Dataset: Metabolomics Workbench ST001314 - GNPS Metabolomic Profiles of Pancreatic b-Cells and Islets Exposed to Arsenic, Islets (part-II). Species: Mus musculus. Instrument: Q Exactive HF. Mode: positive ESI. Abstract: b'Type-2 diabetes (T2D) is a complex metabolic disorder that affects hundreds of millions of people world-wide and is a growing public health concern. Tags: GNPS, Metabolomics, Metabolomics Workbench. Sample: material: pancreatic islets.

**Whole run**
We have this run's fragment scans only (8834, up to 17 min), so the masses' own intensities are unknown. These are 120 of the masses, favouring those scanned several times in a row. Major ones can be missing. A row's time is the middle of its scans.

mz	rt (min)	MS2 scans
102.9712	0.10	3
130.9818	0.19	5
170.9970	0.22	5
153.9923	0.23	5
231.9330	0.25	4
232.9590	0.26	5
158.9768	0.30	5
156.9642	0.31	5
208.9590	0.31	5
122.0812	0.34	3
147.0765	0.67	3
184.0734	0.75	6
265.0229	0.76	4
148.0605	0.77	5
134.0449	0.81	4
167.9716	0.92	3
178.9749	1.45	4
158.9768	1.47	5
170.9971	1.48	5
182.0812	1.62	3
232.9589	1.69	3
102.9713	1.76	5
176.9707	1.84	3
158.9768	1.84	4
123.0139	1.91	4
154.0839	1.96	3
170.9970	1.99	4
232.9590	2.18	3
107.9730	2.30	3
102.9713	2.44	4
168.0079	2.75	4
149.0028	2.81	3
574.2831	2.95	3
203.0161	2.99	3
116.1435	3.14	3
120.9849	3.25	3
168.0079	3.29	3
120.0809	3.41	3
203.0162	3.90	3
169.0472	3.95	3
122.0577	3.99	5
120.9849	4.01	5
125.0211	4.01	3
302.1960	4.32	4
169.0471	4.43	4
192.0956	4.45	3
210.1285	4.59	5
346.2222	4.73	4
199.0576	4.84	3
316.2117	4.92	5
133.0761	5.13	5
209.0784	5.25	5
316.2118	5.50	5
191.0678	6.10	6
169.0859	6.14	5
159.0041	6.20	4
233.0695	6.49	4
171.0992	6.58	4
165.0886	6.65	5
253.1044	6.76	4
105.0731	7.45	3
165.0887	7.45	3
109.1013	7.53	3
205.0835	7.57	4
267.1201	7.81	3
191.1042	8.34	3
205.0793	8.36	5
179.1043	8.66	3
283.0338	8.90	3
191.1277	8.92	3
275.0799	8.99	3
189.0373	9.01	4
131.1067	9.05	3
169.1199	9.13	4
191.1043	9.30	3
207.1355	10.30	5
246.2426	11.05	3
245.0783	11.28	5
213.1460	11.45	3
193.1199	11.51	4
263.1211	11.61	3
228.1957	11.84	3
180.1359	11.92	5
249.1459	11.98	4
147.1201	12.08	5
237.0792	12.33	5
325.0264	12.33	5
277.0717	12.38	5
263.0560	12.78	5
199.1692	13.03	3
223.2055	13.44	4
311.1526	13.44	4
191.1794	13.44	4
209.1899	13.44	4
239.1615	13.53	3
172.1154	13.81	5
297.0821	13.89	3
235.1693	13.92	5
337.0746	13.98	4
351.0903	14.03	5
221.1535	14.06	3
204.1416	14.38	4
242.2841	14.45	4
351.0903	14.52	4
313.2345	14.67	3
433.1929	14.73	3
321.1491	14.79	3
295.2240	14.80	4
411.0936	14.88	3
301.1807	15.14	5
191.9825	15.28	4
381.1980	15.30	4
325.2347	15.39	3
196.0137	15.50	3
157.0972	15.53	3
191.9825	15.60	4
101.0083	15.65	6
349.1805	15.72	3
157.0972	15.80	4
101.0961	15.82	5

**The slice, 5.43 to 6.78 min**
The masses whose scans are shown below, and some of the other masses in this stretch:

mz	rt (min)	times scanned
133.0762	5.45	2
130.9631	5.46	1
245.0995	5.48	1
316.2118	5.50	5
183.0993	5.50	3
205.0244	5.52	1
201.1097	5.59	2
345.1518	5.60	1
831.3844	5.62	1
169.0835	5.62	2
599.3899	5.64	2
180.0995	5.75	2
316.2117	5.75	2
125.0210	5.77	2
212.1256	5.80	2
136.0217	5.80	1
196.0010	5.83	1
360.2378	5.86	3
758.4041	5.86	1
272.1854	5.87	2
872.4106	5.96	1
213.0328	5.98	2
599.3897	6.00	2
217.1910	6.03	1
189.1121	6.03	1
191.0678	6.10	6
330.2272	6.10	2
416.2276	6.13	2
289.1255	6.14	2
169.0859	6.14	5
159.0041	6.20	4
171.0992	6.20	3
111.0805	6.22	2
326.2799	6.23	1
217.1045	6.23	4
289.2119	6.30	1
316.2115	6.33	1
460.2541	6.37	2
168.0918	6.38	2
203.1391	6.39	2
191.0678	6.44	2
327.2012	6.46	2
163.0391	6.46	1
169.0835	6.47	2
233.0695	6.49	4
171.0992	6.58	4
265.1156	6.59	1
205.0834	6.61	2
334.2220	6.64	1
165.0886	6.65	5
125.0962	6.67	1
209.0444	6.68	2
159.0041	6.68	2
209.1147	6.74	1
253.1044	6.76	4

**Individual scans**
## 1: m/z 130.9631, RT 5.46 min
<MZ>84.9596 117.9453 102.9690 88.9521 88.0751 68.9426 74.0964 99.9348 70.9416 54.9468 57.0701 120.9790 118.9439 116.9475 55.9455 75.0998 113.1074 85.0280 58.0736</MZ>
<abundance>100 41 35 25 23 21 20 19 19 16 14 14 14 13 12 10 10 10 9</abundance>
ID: Likely inorganic or metal-containing ion.

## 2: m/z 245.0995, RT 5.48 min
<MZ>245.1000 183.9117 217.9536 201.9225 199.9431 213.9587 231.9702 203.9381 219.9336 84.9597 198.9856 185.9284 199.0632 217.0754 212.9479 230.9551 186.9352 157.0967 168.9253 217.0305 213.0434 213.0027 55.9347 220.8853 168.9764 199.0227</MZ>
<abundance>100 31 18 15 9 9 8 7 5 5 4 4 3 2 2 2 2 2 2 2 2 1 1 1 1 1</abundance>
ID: Likely inorganic or metal-containing ion.

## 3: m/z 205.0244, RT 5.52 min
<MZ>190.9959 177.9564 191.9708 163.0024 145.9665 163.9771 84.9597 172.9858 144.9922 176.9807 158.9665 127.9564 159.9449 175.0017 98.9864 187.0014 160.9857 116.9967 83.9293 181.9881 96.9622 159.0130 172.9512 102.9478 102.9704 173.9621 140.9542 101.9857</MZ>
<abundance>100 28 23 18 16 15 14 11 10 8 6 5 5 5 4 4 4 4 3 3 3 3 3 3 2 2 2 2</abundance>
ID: Likely inorganic or metal-containing ion.

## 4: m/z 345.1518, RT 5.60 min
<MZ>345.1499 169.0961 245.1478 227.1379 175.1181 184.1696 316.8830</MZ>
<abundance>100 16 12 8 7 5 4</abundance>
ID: No confident formula. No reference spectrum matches.

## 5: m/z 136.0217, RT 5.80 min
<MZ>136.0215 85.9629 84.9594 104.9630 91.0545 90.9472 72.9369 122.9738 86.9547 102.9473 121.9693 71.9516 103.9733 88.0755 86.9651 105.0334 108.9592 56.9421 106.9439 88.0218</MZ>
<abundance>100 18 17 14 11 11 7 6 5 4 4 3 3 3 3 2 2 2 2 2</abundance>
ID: Likely inorganic or metal-containing ion.

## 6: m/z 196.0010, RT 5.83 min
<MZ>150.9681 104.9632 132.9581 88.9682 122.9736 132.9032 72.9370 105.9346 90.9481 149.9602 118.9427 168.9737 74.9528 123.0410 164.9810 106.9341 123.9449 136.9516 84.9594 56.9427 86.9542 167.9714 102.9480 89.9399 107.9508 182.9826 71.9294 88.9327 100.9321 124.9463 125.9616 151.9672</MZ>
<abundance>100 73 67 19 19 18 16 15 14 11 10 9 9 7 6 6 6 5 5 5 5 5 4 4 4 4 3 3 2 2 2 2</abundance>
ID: Likely inorganic or metal-containing ion.

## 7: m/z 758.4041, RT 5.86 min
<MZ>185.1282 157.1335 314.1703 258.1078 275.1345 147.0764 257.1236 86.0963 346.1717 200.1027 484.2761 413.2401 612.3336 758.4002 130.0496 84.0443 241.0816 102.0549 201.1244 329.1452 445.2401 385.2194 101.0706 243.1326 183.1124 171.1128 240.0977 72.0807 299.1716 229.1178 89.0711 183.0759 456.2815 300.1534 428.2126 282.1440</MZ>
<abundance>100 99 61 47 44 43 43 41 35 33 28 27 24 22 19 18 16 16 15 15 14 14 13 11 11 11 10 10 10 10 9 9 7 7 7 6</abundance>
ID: Ion C32H56N9O12+, likely [M+H]+ of C32H55N9O12; structure open. Class: Polypeptides.
Structure candidates for C32H55N9O12 [M+H]+, most likely first: CC(C)CC(NC(=O)C(C)N)C(=O)NC(CCC(=O)O)C(=O)NC(C(=O)NC(C)C(=O)NC(CCC(N)=O)C(=O)NC(CCC(N)=O)C(=O)O)C(C)C (in silico) (7%); CCC(C)C(NC(=O)C(C)N)C(=O)NC(CCC(=O)O)C(=O)NC(C(=O)NC(C)C(=O)NC(CCC(N)=O)C(=O)NC(CCC(N)=O)C(=O)O)C(C)C (in silico) (3%); not listed (90%)
Annotated peaks: 72.0807 C4H10N+; 84.0443 C4H6NO+; 86.0963 C5H12N+; 89.0711 C3H9N2O+; 101.0706 C4H9N2O+; 102.0549 C4H8NO2+; 130.0496 C5H8NO3+; 147.0764 C5H11N2O3+; 157.1335 C8H17N2O+; 171.1128 C8H15N2O2+; 183.0759 C8H11N2O3+; 183.1124 C9H15N2O2+; 185.1282 C9H17N2O2+; 200.1027 C8H14N3O3+; 229.1178 C10H17N2O4+; 240.0977 C10H14N3O4+; 241.0816 C10H13N2O5+; 243.1326 C9H17N5O3+•; 258.1078 C10H16N3O5+; 275.1345 C10H19N4O5+; 282.1440 C13H20N3O4+; 314.1703 C14H24N3O5+; 329.1452 C13H21N4O6+; 346.1717 C13H24N5O6+; 385.2194 C16H29N6O5+; 612.3336 C27H46N7O9+; 758.4002 C32H56N9O12+ precursor

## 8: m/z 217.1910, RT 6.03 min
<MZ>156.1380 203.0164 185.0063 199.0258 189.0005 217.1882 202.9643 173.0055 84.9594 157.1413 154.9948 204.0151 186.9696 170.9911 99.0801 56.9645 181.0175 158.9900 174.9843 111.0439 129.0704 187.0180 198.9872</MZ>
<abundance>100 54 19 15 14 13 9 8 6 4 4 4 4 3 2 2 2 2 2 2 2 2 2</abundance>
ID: Ion formula probably C11H25N2O2+.

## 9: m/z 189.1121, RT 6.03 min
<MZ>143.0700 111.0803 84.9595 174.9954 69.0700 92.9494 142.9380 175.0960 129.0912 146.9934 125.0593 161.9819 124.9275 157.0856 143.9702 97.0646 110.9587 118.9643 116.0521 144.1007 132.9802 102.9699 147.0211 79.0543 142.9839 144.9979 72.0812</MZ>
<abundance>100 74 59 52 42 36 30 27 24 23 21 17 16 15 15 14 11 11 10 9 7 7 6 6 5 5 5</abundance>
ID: Ion C9H17O4+, likely [M+H]+ of C9H16O4; structure open.
Annotated peaks: 69.0700 C5H9+; 79.0543 C6H7+; 97.0646 C6H9O+; 111.0803 C7H11O+; 125.0593 C7H9O2+; 129.0912 C7H13O2+; 143.0700 C7H11O3+; 157.0856 C8H13O3+; 175.0960 C8H15O4+

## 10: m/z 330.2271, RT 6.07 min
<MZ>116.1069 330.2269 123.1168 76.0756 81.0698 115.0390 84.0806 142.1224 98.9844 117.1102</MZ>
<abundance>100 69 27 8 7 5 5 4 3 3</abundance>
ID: Ion C17H32NO5+, likely [M+H]+ of C17H31NO5; structure open. Class: Fatty Acyls.
Structure candidates for C17H31NO5 [M+H]+, most likely first: COCCN1C(C)(C)CC(OC(=O)CCCC(=O)O)CC1(C)C (in silico) (9%); COCCN1C(C)(C)CC(OC(=O)CCC(=O)OC)CC1(C)C (in silico) (6%); not listed (85%)
Annotated peaks: 76.0756 C3H10NO+; 81.0698 C6H9+; 84.0806 C5H10N+; 115.0390 C5H7O3+; 116.1069 C6H14NO+; 123.1168 C9H15+; 142.1224 C8H16NO+; 330.2269 C17H32NO5+ precursor

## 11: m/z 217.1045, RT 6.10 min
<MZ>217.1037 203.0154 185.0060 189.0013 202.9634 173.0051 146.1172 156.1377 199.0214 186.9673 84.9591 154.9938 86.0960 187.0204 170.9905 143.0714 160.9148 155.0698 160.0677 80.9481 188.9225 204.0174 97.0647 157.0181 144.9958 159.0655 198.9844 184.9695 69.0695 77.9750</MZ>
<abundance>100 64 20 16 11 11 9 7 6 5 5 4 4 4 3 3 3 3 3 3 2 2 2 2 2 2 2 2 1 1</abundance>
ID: No confident formula. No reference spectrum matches.

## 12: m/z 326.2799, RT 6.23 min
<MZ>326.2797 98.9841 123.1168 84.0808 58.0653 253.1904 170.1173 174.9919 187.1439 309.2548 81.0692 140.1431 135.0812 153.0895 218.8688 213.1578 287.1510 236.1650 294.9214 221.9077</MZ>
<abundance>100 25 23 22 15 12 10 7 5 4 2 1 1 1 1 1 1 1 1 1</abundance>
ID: Ion C18H36N3O2+, likely [M+H]+ of C18H35N3O2; structure open. Class: Fatty Acyls.
Structure candidates for C18H35N3O2 [M+H]+, most likely first: CC1(C)CC(NC(=O)CCCCCCCC(N)=O)CC(C)(C)N1 (in silico) (19%); not listed (81%)
Annotated peaks: 58.0653 C3H8N+; 81.0692 C6H9+; 84.0808 C5H10N+; 123.1168 C9H15+; 135.0812 C9H11O+; 140.1431 C9H18N+; 170.1173 C9H16NO2+; 187.1439 C9H19N2O2+; 253.1904 C14H25N2O2+; 326.2797 C18H36N3O2+ precursor

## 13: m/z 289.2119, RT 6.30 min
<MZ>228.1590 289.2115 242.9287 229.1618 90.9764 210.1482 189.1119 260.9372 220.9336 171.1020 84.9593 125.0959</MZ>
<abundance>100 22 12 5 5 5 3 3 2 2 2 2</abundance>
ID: Tentative formulas, best first: C14H29N2O4+ 0.51. The first would be C14H28N2O4 as [M+H]+. Assuming C14H29N2O4+: fragment formulas: 228.1590 C12H22NO3+, 210.1482 C12H20NO2+. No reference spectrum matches.

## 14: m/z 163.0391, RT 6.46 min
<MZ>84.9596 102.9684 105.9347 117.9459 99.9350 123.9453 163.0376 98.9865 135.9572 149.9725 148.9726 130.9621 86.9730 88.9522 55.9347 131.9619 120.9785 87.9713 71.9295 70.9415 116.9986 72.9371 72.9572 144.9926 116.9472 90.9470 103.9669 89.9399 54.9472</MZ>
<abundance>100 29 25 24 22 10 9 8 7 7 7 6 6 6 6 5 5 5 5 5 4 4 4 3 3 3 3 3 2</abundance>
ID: Likely inorganic or metal-containing ion.

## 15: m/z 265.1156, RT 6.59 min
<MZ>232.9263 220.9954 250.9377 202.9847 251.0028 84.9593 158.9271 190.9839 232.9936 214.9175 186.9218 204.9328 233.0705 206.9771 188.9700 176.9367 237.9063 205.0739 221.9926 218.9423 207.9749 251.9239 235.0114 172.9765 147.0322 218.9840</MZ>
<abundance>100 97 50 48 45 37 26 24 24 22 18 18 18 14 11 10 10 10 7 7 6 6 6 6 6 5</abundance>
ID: Composition C11H18N2NaO4+; not identified further. Another ion of the same compound would help confirm this. Some main peaks are unassigned, so the spectrum may be mixed.

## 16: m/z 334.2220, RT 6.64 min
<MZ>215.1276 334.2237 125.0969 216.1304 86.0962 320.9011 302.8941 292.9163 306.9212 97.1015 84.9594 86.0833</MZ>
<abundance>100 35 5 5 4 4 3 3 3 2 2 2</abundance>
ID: Tentative formulas, best first: C16H32NO6+ 0.73. Assuming C16H32NO6+: assigned product ions: 215.1276 C11H19O4+, 125.0969 C8H13O+, 86.0962 C5H12N+. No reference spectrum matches.

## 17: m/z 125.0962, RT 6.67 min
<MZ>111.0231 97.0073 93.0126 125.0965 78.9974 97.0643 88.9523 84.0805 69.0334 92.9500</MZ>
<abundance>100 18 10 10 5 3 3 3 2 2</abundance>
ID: Composition C8H13O+; not identified further. A better scan would help confirm this. Some main peaks are unassigned, so the spectrum may be mixed.

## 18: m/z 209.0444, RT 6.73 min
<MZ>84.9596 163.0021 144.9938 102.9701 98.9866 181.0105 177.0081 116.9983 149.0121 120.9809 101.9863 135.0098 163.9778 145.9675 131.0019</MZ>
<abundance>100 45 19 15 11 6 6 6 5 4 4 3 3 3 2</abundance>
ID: Probably not a sample metabolite as such: calcium adduct ion, CaC5H12N3O2Na+.

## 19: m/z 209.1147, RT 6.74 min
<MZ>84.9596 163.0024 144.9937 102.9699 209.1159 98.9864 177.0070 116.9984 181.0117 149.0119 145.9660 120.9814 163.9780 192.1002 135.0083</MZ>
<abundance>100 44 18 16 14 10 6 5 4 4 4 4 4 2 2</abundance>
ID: Ion formula probably C10H18NaO3+. The call may need more than this one scan. Some main peaks are unassigned, so the spectrum may be mixed.

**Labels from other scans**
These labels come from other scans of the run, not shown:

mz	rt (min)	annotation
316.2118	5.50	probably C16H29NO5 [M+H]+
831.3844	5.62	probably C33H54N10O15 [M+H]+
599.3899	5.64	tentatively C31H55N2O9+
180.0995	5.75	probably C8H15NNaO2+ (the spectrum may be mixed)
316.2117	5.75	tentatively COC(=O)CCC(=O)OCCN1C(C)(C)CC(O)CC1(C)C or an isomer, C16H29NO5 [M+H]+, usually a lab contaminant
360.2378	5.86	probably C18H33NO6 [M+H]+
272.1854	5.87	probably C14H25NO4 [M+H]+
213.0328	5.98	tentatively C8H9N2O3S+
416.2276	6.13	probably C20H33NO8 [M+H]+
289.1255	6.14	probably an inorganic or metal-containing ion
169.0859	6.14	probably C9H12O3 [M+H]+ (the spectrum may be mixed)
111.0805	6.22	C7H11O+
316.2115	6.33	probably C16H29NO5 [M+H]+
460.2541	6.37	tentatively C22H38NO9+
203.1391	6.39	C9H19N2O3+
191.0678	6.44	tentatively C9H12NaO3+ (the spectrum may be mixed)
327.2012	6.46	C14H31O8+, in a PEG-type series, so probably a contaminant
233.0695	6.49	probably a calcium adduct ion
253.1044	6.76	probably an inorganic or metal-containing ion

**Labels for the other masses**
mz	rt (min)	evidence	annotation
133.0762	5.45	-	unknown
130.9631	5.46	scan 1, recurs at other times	probably an inorganic or metal-containing ion (perhaps background, or a peak's tail)
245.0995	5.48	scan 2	probably an inorganic or metal-containing ion
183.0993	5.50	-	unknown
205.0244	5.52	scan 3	probably an inorganic or metal-containing ion
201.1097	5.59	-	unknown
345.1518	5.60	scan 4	unknown
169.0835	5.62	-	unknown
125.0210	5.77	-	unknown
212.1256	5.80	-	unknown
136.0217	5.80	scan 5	probably an inorganic or metal-containing ion
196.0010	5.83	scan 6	probably an inorganic or metal-containing ion
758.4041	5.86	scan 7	probably C32H55N9O12 [M+H]+
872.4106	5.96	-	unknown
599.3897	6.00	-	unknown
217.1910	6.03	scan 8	tentatively C11H25N2O2+
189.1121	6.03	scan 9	probably C9H16O4 [M+H]+
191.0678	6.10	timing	probably [M+Na]+ of the molecule that gives 169.0859 (C9H12O3)
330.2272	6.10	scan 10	probably C17H31NO5 [M+H]+
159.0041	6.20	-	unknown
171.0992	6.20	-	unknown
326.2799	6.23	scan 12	probably C18H35N3O2 [M+H]+
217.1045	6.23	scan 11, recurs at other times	unknown (perhaps background, or a peak's tail)
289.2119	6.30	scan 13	unknown
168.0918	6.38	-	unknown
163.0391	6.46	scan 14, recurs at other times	probably an inorganic or metal-containing ion (perhaps background, or a peak's tail)
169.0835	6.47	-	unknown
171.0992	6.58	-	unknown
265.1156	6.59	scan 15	probably C11H18N2NaO4+ (the spectrum may be mixed)
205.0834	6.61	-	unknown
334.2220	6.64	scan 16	unknown
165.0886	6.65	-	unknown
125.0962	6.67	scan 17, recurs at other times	probably C8H13O+ (the spectrum may be mixed) (perhaps background, or a peak's tail)
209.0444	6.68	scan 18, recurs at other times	probably a calcium adduct ion (perhaps background, or a peak's tail)
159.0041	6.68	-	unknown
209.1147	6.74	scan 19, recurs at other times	tentatively C10H18NaO3+ (the spectrum may be mixed) (perhaps background, or a peak's tail)

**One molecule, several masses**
- At 6.14 min, 2 masses probably come from one molecule, C9H12O3: 169.0859 [M+H]+ and 191.0678 [M+Na]+.